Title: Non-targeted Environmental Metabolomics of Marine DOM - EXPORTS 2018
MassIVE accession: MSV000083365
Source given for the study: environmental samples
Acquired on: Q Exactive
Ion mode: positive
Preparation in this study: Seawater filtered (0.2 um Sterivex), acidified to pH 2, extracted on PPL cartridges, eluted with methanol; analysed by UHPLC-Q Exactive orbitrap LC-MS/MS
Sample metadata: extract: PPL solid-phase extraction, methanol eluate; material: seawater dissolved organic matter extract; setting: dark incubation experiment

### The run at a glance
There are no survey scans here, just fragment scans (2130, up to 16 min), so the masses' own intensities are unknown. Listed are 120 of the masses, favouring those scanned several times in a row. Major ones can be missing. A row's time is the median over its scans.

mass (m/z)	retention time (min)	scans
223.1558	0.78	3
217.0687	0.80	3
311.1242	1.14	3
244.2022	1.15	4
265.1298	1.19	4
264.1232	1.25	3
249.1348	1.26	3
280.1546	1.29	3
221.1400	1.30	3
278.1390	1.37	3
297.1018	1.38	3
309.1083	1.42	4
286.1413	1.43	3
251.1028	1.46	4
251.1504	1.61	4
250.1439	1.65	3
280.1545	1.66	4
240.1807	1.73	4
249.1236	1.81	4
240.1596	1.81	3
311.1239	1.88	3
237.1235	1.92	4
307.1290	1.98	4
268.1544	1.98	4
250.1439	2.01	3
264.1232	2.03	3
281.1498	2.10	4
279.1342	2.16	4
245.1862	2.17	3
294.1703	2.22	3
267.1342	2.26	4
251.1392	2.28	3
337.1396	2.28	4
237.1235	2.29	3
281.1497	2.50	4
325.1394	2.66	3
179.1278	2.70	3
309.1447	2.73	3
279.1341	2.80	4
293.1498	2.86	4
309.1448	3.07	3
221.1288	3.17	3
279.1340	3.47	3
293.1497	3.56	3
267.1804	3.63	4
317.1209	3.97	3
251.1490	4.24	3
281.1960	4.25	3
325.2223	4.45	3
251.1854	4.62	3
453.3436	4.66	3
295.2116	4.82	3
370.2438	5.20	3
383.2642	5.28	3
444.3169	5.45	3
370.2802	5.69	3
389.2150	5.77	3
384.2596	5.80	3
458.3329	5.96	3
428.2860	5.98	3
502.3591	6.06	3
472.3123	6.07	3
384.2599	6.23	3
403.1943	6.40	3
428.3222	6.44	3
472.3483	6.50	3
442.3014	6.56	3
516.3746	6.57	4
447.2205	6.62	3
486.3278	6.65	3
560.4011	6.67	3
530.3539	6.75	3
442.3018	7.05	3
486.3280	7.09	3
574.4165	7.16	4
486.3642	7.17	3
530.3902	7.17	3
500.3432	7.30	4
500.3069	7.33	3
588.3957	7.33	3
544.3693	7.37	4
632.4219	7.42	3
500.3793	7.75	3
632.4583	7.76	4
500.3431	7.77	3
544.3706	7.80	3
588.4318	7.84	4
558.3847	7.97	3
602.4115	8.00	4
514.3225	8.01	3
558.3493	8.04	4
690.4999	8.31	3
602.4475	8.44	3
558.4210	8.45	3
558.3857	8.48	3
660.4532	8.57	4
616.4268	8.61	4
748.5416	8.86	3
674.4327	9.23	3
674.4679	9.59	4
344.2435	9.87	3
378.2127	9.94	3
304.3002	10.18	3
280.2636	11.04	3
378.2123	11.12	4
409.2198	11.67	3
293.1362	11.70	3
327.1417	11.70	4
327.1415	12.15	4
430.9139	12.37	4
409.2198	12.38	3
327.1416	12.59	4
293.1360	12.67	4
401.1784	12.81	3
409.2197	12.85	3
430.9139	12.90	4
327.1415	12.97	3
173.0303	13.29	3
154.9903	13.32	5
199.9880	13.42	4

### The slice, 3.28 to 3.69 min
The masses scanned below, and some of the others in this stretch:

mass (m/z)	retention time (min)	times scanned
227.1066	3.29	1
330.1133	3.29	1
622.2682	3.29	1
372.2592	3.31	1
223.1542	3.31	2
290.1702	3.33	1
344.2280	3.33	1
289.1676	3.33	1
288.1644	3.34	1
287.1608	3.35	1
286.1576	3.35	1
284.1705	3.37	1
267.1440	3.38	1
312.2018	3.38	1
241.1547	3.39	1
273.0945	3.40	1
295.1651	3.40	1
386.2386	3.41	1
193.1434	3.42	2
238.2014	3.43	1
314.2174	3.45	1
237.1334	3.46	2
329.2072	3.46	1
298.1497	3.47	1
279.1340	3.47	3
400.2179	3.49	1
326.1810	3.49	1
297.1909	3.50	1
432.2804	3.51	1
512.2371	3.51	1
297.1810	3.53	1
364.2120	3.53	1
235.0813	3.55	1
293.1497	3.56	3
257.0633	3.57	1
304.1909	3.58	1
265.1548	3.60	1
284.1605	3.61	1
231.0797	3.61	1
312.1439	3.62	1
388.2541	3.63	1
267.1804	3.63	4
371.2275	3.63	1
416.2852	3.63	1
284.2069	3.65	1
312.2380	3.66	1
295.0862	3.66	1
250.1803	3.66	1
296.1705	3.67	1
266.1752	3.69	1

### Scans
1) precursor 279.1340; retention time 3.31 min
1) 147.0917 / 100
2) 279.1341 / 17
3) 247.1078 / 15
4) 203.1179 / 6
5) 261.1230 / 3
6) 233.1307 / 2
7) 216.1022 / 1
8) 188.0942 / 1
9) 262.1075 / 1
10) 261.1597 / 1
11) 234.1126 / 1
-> [M+H]+ of C14H18N2O4; best candidate, uncertain: alpha-ribazole, Cc1cc2ncn(C3OC(CO)C(O)C3O)c2cc1C. (p = 0.70). Class: Nucleoside and nucleotide analogues.
Fragment ions: 147.0917 C9H11N2+ (loss of C5H8O4); 203.1179 C12H15N2O+ (loss of C2H4O3); 247.1078 C13H15N2O3+ (loss of CH4O); 279.1341 C14H19N2O4+ precursor
Ranked candidates for C14H18N2O4 [M+H]+: 0.70 alpha-ribazole, Cc1cc2ncn(C3OC(CO)C(O)C3O)c2cc1C; 0.30 other

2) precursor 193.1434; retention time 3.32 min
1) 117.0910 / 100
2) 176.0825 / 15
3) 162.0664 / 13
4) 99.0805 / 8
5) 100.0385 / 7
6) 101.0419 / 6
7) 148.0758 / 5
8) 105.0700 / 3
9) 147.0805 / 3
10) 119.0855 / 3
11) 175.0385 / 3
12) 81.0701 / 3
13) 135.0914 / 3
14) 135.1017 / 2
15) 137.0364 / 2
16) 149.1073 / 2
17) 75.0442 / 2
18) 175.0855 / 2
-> C9H21O4+; most likely C9H20O4 as [M+H]+. No structure assigned. (p = 0.94).
Fragment ions: 99.0805 C6H11O+; 117.0910 C6H13O2+ (loss of C3H8O2)

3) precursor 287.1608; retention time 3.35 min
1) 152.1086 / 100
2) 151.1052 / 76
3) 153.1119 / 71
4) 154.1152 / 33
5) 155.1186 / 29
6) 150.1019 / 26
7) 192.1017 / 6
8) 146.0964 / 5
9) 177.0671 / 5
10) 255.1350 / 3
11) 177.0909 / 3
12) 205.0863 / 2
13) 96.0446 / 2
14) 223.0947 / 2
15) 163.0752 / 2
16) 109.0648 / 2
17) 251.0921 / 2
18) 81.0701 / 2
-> Mass differences fit C5H8O4 to 155.1186. No confident formula. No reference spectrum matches.

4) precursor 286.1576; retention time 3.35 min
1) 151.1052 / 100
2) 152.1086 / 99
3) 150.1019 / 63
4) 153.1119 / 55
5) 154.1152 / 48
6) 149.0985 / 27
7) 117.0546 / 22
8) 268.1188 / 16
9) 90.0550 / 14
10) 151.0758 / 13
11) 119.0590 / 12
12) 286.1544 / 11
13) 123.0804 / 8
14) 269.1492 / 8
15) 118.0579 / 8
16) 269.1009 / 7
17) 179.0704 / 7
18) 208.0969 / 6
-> Mass differences fit C5H8O4 to 154.1152. Fragments with one fitting formula: 151.0758 C9H11O2+, 123.0804 C8H11O+, 90.0550 C3H8NO2+. No confident formula. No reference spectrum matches.

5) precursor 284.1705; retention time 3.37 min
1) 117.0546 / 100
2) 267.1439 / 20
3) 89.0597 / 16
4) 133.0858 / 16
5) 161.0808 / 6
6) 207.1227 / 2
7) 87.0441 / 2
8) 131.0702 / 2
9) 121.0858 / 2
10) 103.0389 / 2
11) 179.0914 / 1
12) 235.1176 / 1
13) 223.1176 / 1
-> [M+NH4]+ of C11H22O7; best candidate, uncertain: COC(=O)COCCOCCOCCOCCO. (p = 0.69). Class: Carboxylic acids and derivatives.
Fragment ions: 89.0597 C4H9O2+ (loss of C7H17NO5); 117.0546 C5H9O3+; 133.0858 C6H13O3+ (loss of C5H13NO4); 267.1439 C11H23O7+ (loss of NH3)
Ranked candidates for C11H22O7 [M+NH4]+: 0.69 COC(=O)COCCOCCOCCOCCO; 0.31 other

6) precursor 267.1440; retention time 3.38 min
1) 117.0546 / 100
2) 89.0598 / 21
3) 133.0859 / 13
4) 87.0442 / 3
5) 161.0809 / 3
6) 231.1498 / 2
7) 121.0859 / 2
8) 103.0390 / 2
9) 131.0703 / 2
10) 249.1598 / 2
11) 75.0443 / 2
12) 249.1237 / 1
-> Comes out with scan 5, and the two masses fit one molecule, C11H22O7, as [M+NH4]+ there and [M+H]+ here. The ion is then C11H23O7+.
Fragment ions: 89.0598 C4H9O2+ (loss of C7H14O5); 117.0546 C5H9O3+ (loss of C6H14O4); 133.0859 C6H13O3+ (loss of C5H10O4)

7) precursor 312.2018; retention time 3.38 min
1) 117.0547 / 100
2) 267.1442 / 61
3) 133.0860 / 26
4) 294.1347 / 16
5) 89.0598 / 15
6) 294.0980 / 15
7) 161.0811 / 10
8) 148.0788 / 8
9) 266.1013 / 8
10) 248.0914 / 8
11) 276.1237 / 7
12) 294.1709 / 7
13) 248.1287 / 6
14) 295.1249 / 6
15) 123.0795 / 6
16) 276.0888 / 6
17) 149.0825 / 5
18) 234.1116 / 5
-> C13H30NO7+; most likely C13H26O7 as [M+NH4]+. No structure assigned. (p = 0.75).
Fragment ions: 89.0598 C4H9O2+; 117.0547 C5H9O3+; 133.0860 C6H13O3+ (loss of C7H17NO4); 161.0811 C7H13O4+; 267.1442 C11H23O7+ (loss of C2H7N)

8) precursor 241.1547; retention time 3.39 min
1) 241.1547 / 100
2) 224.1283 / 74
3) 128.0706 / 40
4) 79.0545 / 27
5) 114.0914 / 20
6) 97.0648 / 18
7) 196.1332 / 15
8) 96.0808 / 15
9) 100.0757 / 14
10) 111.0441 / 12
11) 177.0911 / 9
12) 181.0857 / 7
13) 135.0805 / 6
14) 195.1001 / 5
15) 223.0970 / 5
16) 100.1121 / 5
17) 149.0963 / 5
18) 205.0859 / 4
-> Composition C12H21N2O3+; not identified further. (p = 0.99).
Fragment ions: 79.0545 C6H7+ (loss of C6H14N2O3); 96.0808 C6H10N+ (loss of C6H11NO3); 97.0648 C6H9O+ (loss of C6H12N2O2); 100.0757 C5H10NO+ (loss of C7H11NO2); 100.1121 C6H14N+ (loss of C6H7NO3); 111.0441 C6H7O2+ (loss of C6H14N2O); 114.0914 C6H12NO+ (loss of C6H9NO2); 128.0706 C6H10NO2+ (loss of C6H11NO); 135.0805 C9H11O+ (loss of C3H10N2O2); 149.0963 C10H13O+ (loss of C2H8N2O2); 177.0911 C11H13O2+; 181.0857 C10H13O3+ (loss of C2H8N2); 196.1332 C11H18NO2+ (loss of CH3NO); 224.1283 C12H18NO3+ (loss of NH3); 241.1547 C12H21N2O3+ precursor

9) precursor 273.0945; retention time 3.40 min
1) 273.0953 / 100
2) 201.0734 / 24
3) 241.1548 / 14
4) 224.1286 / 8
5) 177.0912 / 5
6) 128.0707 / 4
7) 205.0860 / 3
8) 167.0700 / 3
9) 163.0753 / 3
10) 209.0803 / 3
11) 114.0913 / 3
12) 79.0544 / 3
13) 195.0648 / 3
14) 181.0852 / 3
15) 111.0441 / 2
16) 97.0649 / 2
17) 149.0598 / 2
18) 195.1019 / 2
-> Fragments with one fitting formula: 128.0707 C6H10NO2+, 114.0913 C6H12NO+, 111.0441 C6H7O2+, 97.0649 C6H9O+, 79.0544 C6H7+. No confident formula. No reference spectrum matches.

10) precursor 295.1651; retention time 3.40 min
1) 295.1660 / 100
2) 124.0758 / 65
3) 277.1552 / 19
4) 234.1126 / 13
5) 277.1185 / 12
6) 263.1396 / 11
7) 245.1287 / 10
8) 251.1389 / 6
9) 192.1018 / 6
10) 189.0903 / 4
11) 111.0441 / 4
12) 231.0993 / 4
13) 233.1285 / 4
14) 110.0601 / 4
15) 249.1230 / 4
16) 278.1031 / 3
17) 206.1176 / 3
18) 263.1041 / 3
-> Ion formula probably C15H23N2O4+. (p = 0.84).
Fragment ions: 110.0601 C6H8NO+ (loss of C9H15NO3); 111.0441 C6H7O2+ (loss of C9H16N2O2); 124.0758 C7H10NO+ (loss of C8H13NO3); 189.0903 C12H13O2+ (loss of C3H10N2O2); 192.1018 C11H14NO2+ (loss of C4H9NO2); 206.1176 C12H16NO2+ (loss of C3H7NO2); 233.1285 C13H17N2O2+ (loss of C2H6O2); 234.1126 C13H16NO3+ (loss of C2H7NO); 245.1287 C14H17N2O2+; 249.1230 C13H17N2O3+ (loss of C2H6O); 251.1389 C13H19N2O3+ (loss of C2H4O); 263.1396 C14H19N2O3+ (loss of CH4O); 277.1552 C15H21N2O3+ (loss of H2O); 295.1660 C15H23N2O4+ precursor

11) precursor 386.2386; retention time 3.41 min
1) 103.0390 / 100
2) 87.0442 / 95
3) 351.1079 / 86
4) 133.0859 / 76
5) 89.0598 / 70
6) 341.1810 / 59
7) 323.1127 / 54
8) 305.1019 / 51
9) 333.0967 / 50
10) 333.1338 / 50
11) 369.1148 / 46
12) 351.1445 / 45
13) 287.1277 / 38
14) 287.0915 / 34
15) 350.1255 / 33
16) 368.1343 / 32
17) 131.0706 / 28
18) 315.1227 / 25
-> C16H36NO9+; most likely C16H32O9 as [M+NH4]+. No structure assigned. Some main peaks are unassigned, so the spectrum may be mixed.

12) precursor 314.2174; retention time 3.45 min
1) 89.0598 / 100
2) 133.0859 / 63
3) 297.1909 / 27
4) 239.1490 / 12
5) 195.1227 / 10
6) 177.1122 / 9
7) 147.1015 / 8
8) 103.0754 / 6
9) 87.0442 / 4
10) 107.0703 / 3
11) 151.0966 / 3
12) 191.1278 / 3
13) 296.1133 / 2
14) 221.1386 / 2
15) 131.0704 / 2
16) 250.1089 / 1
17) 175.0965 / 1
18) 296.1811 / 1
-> C13H32NO7+; most likely C13H28O7 as [M+NH4]+. No structure assigned. (p = 1.00). Class: Organooxygen compounds.
Fragment ions: 87.0442 C4H7O2+; 89.0598 C4H9O2+; 103.0754 C5H11O2+; 133.0859 C6H13O3+; 147.1015 C7H15O3+; 195.1227 C8H19O5+ (loss of C5H13NO2); 239.1490 C10H23O6+ (loss of C3H9NO); 297.1909 C13H29O7+ (loss of NH3)

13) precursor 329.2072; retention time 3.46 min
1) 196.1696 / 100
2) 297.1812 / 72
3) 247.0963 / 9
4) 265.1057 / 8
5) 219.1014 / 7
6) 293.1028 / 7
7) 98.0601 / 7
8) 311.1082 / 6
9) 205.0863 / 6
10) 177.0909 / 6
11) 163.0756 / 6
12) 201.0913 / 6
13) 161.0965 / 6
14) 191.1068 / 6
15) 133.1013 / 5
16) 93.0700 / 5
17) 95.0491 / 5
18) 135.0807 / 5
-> Mass differences fit CH4O to 297.1812. Fragments with one fitting formula: 133.1013 C10H13+, 98.0601 C5H8NO+, 95.0491 C6H7O+, 93.0700 C7H9+. Candidate ion formulas, none certain: C16H29N2O5+ 0.36. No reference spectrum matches.

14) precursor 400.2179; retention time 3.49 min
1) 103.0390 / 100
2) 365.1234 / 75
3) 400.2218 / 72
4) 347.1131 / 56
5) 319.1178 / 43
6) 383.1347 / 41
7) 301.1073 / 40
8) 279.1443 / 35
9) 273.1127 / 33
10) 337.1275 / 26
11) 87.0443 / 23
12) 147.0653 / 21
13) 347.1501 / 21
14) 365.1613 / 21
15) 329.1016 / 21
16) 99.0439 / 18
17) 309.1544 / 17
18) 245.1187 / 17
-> Mass differences fit C3H9NO2 to 309.1544. Fragments with one fitting formula: 147.0653 C6H11O4+, 103.0390 C4H7O3+, 99.0439 C5H7O2+, 87.0443 C4H7O2+. No confident formula. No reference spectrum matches.

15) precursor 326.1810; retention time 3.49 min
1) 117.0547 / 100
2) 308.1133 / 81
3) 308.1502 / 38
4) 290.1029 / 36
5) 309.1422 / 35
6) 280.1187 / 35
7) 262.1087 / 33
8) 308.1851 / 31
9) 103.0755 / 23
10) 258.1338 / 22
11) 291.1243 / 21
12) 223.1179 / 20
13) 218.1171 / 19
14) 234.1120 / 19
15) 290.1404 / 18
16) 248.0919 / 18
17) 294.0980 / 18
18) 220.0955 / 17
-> Fragments with one fitting formula: 117.0547 C5H9O3+, 103.0755 C5H11O2+. No confident formula. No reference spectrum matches.

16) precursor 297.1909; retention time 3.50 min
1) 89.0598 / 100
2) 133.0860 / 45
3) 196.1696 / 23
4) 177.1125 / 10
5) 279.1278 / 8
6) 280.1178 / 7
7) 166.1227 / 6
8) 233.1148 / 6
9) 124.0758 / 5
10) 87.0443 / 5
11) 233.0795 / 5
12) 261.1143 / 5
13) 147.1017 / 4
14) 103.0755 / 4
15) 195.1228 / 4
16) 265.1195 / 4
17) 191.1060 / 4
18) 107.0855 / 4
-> Comes out with scan 12, and together they fit one molecule, C13H28O7, as [M+NH4]+ there and [M+H]+ here. That would make the ion C13H29O7+.
Fragment ions: 87.0443 C4H7O2+; 89.0598 C4H9O2+; 103.0755 C5H11O2+ (loss of C8H18O5); 107.0855 C8H11+; 133.0860 C6H13O3+ (loss of C7H16O4); 147.1017 C7H15O3+ (loss of C6H14O4); 177.1125 C8H17O4+ (loss of C5H12O3); 195.1228 C8H19O5+ (loss of C5H10O2)

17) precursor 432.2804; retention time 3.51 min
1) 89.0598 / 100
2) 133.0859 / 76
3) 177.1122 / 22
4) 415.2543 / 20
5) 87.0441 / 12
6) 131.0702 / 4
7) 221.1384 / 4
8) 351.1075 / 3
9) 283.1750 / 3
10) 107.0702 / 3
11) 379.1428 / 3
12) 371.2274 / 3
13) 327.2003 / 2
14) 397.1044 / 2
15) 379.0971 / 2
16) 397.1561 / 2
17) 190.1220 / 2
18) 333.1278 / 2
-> [M+NH4]+ of C18H38O10, probably Nonaethylene glycol, OCCOCCOCCOCCOCCOCCOCCOCCOCCO. (p = 0.87). Class: Organooxygen compounds.
Fragment ions: 87.0441 C4H7O2+; 89.0598 C4H9O2+; 133.0859 C6H13O3+; 177.1122 C8H17O4+; 415.2543 C18H39O10+ (loss of NH3)
Ranked candidates for C18H38O10 [M+NH4]+: 0.87 Nonaethylene glycol, OCCOCCOCCOCCOCCOCCOCCOCCOCCO; 0.13 other

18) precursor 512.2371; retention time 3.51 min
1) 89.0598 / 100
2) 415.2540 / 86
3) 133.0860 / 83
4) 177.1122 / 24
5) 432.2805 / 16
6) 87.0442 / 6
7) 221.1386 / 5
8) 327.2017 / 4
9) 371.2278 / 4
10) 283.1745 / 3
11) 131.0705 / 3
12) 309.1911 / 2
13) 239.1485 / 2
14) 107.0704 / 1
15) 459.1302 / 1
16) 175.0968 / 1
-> [M+NH4]+ of C18H38O13S, probably O=S(=O)(O)OCCOCCOCCOCCOCCOCCOCCOCCOCCO. (p = 0.72). Class: Organic sulfuric acids and derivatives.
Fragment ions: 87.0442 C4H7O2+; 89.0598 C4H9O2+; 133.0860 C6H13O3+; 177.1122 C8H17O4+; 221.1386 C10H21O5+; 327.2017 C14H31O8+ (loss of C4H11NO5S); 415.2540 C18H39O10+ (loss of H3NO3S)
Ranked candidates for C18H38O13S [M+NH4]+: 0.72 O=S(=O)(O)OCCOCCOCCOCCOCCOCCOCCOCCOCCO; 0.28 other

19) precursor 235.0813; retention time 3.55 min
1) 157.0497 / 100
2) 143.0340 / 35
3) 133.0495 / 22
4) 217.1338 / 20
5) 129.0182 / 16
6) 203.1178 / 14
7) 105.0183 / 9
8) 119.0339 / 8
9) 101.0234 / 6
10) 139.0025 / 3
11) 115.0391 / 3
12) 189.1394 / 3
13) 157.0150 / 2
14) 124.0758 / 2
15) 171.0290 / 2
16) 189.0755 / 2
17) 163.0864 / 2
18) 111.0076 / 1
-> C9H15O7+; most likely C9H14O7 as [M+H]+. No structure assigned. (p = 0.99). Class: Carboxylic acids and derivatives.
Fragment ions: 101.0234 C4H5O3+ (loss of C5H10O4); 105.0183 C3H5O4+ (loss of C6H10O3); 119.0339 C4H7O4+ (loss of C5H8O3); 129.0182 C5H5O4+ (loss of C4H10O3); 133.0495 C5H9O4+ (loss of C4H6O3); 143.0340 C6H7O4+ (loss of C3H8O3); 157.0497 C7H9O4+ (loss of C2H6O3)
Ranked candidates for C9H14O7 [M+H]+: 0.15 3-ethoxycarbonyl-3-hydroxy-5-methoxy-5-oxopentanoic acid, CCOC(=O)C(O)(CC(=O)O)CC(=O)OC; 0.08 Trimethyl citrate, COC(=O)CC(O)(CC(=O)OC)C(=O)OC; 0.05 CCOC(=O)CC(O)(CC(=O)OC)C(=O)O (in silico); 0.03 5-ethoxy-3-hydroxy-3-methoxycarbonyl-5-oxopentanoic acid, CCOC(=O)CC(O)(CC(=O)O)C(=O)OC (in silico); 0.69 other

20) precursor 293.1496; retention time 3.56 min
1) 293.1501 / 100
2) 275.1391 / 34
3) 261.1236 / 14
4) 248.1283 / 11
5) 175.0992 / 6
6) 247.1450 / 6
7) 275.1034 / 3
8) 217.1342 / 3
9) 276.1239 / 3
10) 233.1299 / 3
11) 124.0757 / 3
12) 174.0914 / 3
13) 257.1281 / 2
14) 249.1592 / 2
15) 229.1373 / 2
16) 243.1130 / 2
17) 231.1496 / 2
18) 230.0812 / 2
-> C15H21N2O4+; most likely C15H20N2O4 as [M+H]+. No structure assigned. (p = 0.75).
Fragment ions: 124.0757 C7H10NO+ (loss of C8H11NO3); 174.0914 C11H12NO+ (loss of C4H9NO3); 175.0992 C11H13NO+•; 217.1342 C13H17N2O+ (loss of C2H4O3); 230.0812 C13H12NO3+; 231.1496 C14H19N2O+ (loss of CH2O3); 243.1130 C14H15N2O2+; 247.1450 C14H19N2O2+ (loss of CH2O2); 248.1283 C14H18NO3+ (loss of CH3NO); 249.1592 C14H21N2O2+ (loss of CO2); 257.1281 C15H17N2O2+ (loss of 2 H2O); 261.1236 C14H17N2O3+ (loss of CH4O); 275.1391 C15H19N2O3+ (loss of H2O); 276.1239 C15H18NO4+ (loss of NH3); 293.1501 C15H21N2O4+ precursor
Ranked candidates for C15H20N2O4 [M+H]+: 0.06 Bripiodionen, CC(C)C1OC(=C2C(=O)C(CC(N)=O)N=C2O)C=CC1C; 0.05 Epiderstatin, CC1CC(C)C(O)=NC1=CC(=O)CC1CC(=O)N=C(O)C1; 0.89 other

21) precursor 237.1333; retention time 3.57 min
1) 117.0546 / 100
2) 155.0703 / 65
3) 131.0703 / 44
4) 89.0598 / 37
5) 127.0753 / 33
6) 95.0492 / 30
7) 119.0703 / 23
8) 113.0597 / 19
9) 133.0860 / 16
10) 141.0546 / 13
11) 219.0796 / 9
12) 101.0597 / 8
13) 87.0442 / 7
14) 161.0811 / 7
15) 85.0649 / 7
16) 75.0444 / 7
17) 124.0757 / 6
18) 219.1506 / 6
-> C10H21O6+; most likely C10H20O6 as [M+H]+. No structure assigned. (p = 0.99).
Fragment ions: 75.0444 C3H7O2+ (loss of C7H14O4); 85.0649 C5H9O+ (loss of C5H12O5); 87.0442 C4H7O2+ (loss of C6H14O4); 89.0598 C4H9O2+ (loss of C6H12O4); 95.0492 C6H7O+; 101.0597 C5H9O2+ (loss of C5H12O4); 113.0597 C6H9O2+; 117.0546 C5H9O3+ (loss of C5H12O3); 119.0703 C5H11O3+ (loss of C5H10O3); 127.0753 C7H11O2+; 131.0703 C6H11O3+ (loss of C4H10O3); 133.0860 C6H13O3+ (loss of C4H8O3); 141.0546 C7H9O3+; 155.0703 C8H11O3+; 161.0811 C7H13O4+ (loss of C3H8O2)

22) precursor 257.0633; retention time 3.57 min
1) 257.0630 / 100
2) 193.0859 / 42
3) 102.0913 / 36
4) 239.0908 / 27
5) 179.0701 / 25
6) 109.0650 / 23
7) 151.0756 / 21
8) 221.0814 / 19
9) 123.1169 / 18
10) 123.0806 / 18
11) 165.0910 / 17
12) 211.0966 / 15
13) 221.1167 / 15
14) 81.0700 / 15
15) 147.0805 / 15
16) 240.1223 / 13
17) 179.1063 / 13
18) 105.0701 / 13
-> Appears at about the same time as scan 19, and the two masses fit one molecule, C9H14O7, as [M+H]+ there and [M+Na]+ here. Going by this scan only: Fragments with one fitting formula: 105.0701 C8H9+. No confident formula. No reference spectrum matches.

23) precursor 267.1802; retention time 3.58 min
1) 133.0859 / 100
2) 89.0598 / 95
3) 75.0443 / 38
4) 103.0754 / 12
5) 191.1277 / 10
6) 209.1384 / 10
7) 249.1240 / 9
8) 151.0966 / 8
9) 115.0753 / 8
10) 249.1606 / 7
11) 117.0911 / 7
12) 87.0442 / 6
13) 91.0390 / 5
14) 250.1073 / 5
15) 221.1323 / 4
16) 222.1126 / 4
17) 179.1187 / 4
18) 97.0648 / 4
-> C12H27O6+; most likely C12H26O6 as [M+H]+. No structure assigned. (p = 0.97).
Fragment ions: 75.0443 C3H7O2+ (loss of C9H20O4); 87.0442 C4H7O2+; 89.0598 C4H9O2+ (loss of C8H18O4); 91.0390 C3H7O3+ (loss of C9H20O3); 103.0754 C5H11O2+ (loss of C7H16O4); 115.0753 C6H11O2+; 117.0911 C6H13O2+ (loss of C6H14O4); 133.0859 C6H13O3+ (loss of C6H14O3); 151.0966 C6H15O4+ (loss of C6H12O2); 191.1277 C9H19O4+ (loss of C3H8O2); 209.1384 C9H21O5+ (loss of C3H6O)

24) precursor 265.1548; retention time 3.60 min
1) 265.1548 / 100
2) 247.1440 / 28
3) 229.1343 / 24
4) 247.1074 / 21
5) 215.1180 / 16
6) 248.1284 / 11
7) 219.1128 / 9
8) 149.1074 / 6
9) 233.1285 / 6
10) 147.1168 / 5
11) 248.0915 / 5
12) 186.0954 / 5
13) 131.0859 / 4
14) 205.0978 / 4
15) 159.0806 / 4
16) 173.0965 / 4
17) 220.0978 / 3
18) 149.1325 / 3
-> Composition C14H21N2O3+; not identified further. (p = 0.98).
Fragment ions: 131.0859 C10H11+ (loss of C4H10N2O3); 147.1168 C11H15+ (loss of C3H6N2O3); 149.1074 C9H13N2+ (loss of C5H8O3); 149.1325 C11H17+ (loss of C3H4N2O3); 159.0806 C11H11O+ (loss of C3H10N2O2); 173.0965 C12H13O+ (loss of C2H8N2O2); 205.0978 C11H13N2O2+ (loss of C3H8O); 215.1180 C13H15N2O+; 219.1128 C12H15N2O2+ (loss of C2H6O); 220.0978 C12H14NO3+ (loss of C2H7N); 229.1343 C14H17N2O+ (loss of 2 H2O); 233.1285 C13H17N2O2+ (loss of CH4O); 247.1440 C14H19N2O2+ (loss of H2O); 248.1284 C14H18NO3+ (loss of NH3); 265.1548 C14H21N2O3+ precursor

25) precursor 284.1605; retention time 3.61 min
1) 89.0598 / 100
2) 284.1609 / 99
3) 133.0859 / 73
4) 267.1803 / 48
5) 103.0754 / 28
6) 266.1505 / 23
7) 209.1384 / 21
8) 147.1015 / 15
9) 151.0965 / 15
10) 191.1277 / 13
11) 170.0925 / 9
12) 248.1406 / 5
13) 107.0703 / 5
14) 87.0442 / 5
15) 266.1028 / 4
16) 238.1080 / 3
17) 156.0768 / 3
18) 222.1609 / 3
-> Ion formula probably C13H22N3O4+. (p = 0.75).
Fragment ions: 87.0442 C4H7O2+ (loss of C9H15N3O2); 89.0598 C4H9O2+ (loss of C9H13N3O2); 103.0754 C5H11O2+ (loss of C8H11N3O2); 107.0703 C4H11O3+ (loss of C9H11N3O); 133.0859 C6H13O3+ (loss of C7H9N3O); 147.1015 C7H15O3+ (loss of C6H7N3O); 151.0965 C6H15O4+ (loss of C7H7N3); 170.0925 C7H12N3O2+ (loss of C6H10O2); 191.1277 C9H19O4+ (loss of C4H3N3); 266.1505 C13H20N3O3+ (loss of H2O); 284.1609 C13H22N3O4+ precursor

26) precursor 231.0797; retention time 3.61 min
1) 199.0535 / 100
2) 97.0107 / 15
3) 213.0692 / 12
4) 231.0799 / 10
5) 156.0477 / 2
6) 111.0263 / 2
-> C9H15N2O3S+; most likely C9H14N2O3S as [M+H]+. No structure assigned. (p = 0.96).
Fragment ions: 97.0107 C5H5S+ (loss of C4H10N2O3); 199.0535 C8H11N2O2S+ (loss of CH4O); 213.0692 C9H13N2O2S+ (loss of H2O); 231.0799 C9H15N2O3S+ precursor

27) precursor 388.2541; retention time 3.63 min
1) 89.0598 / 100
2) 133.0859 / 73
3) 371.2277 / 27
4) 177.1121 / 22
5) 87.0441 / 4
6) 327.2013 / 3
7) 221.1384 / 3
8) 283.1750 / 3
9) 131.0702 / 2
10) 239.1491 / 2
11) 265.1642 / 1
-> Best structure, with high confidence: Octaethylene glycol, OCCOCCOCCOCCOCCOCCOCCOCCO (C16H34O9, [M+NH4]+). (p = 0.91). Class: Organooxygen compounds.
Fragment ions: 89.0598 C4H9O2+; 133.0859 C6H13O3+; 177.1121 C8H17O4+; 371.2277 C16H35O9+ (loss of NH3)
Ranked candidates for C16H34O9 [M+NH4]+: 0.91 Octaethylene glycol, OCCOCCOCCOCCOCCOCCOCCOCCO; 0.09 other

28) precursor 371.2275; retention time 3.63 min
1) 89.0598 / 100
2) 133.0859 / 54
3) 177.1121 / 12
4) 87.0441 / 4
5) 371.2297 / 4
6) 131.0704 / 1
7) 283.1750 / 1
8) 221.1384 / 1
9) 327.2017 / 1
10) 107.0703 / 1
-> Appears at about the same time as scan 27, and the two masses fit one molecule, C16H34O9, as [M+NH4]+ there and [M+H]+ here. The ion is then C16H35O9+.
Fragment ions: 87.0441 C4H7O2+; 89.0598 C4H9O2+; 133.0859 C6H13O3+; 177.1121 C8H17O4+ (loss of C8H18O5); 371.2297 C16H35O9+ precursor

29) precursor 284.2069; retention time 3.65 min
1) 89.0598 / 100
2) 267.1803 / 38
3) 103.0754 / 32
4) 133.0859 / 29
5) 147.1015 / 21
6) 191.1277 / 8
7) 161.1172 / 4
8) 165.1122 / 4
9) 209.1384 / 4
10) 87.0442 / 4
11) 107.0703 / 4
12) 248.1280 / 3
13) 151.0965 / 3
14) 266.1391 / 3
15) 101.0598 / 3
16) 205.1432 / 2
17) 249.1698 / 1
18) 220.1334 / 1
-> Comes out with scan 23, and the two masses fit one molecule, C12H26O6, as [M+H]+ there and [M+NH4]+ here. That would make the ion C12H30NO6+.
Fragment ions: 87.0442 C4H7O2+; 89.0598 C4H9O2+; 103.0754 C5H11O2+; 133.0859 C6H13O3+; 147.1015 C7H15O3+; 165.1122 C7H17O4+ (loss of C5H13NO2); 191.1277 C9H19O4+; 209.1384 C9H21O5+ (loss of C3H9NO); 267.1803 C12H27O6+ (loss of NH3)
Ranked candidates for C12H26O6 [M+NH4]+: 0.05 CC(CO)OCC(C)OCCOCCOCCO (in silico); 0.05 CC(O)COC(C)COCCOCCOCCO (in silico); 0.03 COCCOCCOCCOCCOC(C)CO; 0.87 other

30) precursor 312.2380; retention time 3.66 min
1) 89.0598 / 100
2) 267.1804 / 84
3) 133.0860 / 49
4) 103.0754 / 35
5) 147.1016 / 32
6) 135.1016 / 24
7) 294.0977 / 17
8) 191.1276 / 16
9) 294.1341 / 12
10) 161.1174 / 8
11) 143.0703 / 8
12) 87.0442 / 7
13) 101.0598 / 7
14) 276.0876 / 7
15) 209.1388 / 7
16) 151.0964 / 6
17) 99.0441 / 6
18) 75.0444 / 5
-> C14H34NO6+; most likely C14H30O6 as [M+NH4]+. No structure assigned. (p = 0.81).
Fragment ions: 75.0444 C3H7O2+; 87.0442 C4H7O2+; 89.0598 C4H9O2+; 99.0441 C5H7O2+; 101.0598 C5H9O2+; 103.0754 C5H11O2+; 133.0860 C6H13O3+; 135.1016 C6H15O3+ (loss of C8H19NO3); 143.0703 C7H11O3+; 147.1016 C7H15O3+; 151.0964 C6H15O4+ (loss of C8H19NO2); 161.1174 C8H17O3+; 209.1388 C9H21O5+ (loss of C5H13NO); 267.1804 C12H27O6+ (loss of C2H7N)

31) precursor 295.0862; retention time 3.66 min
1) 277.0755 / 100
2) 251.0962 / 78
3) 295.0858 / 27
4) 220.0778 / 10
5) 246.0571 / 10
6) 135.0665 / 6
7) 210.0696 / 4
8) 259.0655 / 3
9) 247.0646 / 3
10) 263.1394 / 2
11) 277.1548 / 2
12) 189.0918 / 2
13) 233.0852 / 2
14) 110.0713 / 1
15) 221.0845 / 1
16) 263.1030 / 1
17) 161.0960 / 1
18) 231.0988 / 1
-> C12H15N4O3S+; most likely C12H14N4O3S as [M+H]+. No structure assigned. (p = 0.90).
Fragment ions: 135.0665 C6H7N4+ (loss of C6H8O3S); 220.0778 C10H12N4S+•; 251.0962 C11H15N4OS+ (loss of CO2); 277.0755 C12H13N4O2S+ (loss of H2O); 295.0858 C12H15N4O3S+ precursor

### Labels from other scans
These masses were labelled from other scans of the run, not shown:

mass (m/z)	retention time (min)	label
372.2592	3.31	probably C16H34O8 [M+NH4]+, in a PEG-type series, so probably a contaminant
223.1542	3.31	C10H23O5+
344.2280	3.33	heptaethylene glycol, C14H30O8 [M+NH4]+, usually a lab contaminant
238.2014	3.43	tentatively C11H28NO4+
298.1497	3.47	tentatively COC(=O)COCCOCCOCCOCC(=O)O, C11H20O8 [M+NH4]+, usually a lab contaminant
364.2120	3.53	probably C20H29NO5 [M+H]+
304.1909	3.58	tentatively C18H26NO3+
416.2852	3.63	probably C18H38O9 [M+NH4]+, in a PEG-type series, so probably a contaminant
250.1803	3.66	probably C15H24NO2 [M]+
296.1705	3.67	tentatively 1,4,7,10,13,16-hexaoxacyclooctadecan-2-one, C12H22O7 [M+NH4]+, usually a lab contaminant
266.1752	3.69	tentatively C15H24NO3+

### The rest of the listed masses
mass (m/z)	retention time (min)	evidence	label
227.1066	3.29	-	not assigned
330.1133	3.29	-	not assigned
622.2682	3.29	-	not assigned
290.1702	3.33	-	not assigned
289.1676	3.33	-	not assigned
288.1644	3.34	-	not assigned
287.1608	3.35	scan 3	not assigned
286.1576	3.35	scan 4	not assigned
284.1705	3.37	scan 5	tentatively COC(=O)COCCOCCOCCOCCO, C11H22O7 [M+NH4]+, usually a lab contaminant
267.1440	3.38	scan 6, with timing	probably [M+H]+ of the molecule that gives 284.1705 (tentatively COC(=O)COCCOCCOCCOCCO), usually a lab contaminant
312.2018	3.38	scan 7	probably C13H26O7 [M+NH4]+
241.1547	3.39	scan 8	C12H21N2O3+
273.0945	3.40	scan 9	not assigned
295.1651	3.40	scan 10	tentatively C15H23N2O4+
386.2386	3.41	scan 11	probably C16H32O9 [M+NH4]+ (the spectrum may be mixed)
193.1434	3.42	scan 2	probably C9H20O4 [M+H]+
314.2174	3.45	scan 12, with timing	probably [M+NH4]+ of the molecule that gives 297.1909 (C13H28O7)
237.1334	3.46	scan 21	probably C10H20O6 [M+H]+
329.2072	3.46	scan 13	not assigned
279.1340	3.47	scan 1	tentatively alpha-ribazole, C14H18N2O4 [M+H]+
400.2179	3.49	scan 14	not assigned
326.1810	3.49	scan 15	not assigned
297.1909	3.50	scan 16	probably C13H28O7 [M+H]+
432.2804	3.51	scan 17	likely Nonaethylene glycol, C18H38O10 [M+NH4]+, usually a lab contaminant
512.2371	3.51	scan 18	likely O=S(=O)(O)OCCOCCOCCOCCOCCOCCOCCOCCOCCO, C18H38O13S [M+NH4]+, usually a lab contaminant
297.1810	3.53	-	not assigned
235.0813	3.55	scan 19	probably C9H14O7 [M+H]+
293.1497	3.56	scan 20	probably C15H20N2O4 [M+H]+
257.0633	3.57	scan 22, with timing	probably [M+Na]+ of the molecule that gives 235.0813 (C9H14O7)
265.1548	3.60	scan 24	C14H21N2O3+
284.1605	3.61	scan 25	tentatively C13H22N3O4+
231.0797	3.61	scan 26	probably C9H14N2O3S [M+H]+
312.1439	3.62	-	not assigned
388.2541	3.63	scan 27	Octaethylene glycol, C16H34O9 [M+NH4]+, usually a lab contaminant
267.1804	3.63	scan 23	probably C12H26O6 [M+H]+
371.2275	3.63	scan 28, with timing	probably [M+H]+ of the molecule that gives 388.2541 (Octaethylene glycol), usually a lab contaminant
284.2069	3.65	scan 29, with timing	probably [M+NH4]+ of the molecule that gives 267.1804 (C12H26O6)
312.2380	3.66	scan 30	probably C14H30O6 [M+NH4]+
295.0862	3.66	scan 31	probably C12H14N4O3S [M+H]+

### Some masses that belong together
- At 3.37 min, 2 masses probably come from one molecule, tentatively COC(=O)COCCOCCOCCOCCO (C11H22O7), usually a lab contaminant: 284.1705 [M+NH4]+ and 267.1440 [M+H]+.
- At 3.50 min, 2 masses probably come from one molecule, C13H28O7: 297.1909 [M+H]+ and 314.2174 [M+NH4]+.
- At 3.55 min, 2 masses probably come from one molecule, C9H14O7: 235.0813 [M+H]+ and 257.0633 [M+Na]+.
- At 3.63 min, 2 masses probably come from one molecule, Octaethylene glycol (C16H34O9), usually a lab contaminant: 388.2541 [M+NH4]+ and 371.2275 [M+H]+.
- At 3.63 min, 2 masses probably come from one molecule, C12H26O6: 267.1804 [M+H]+ and 284.2069 [M+NH4]+.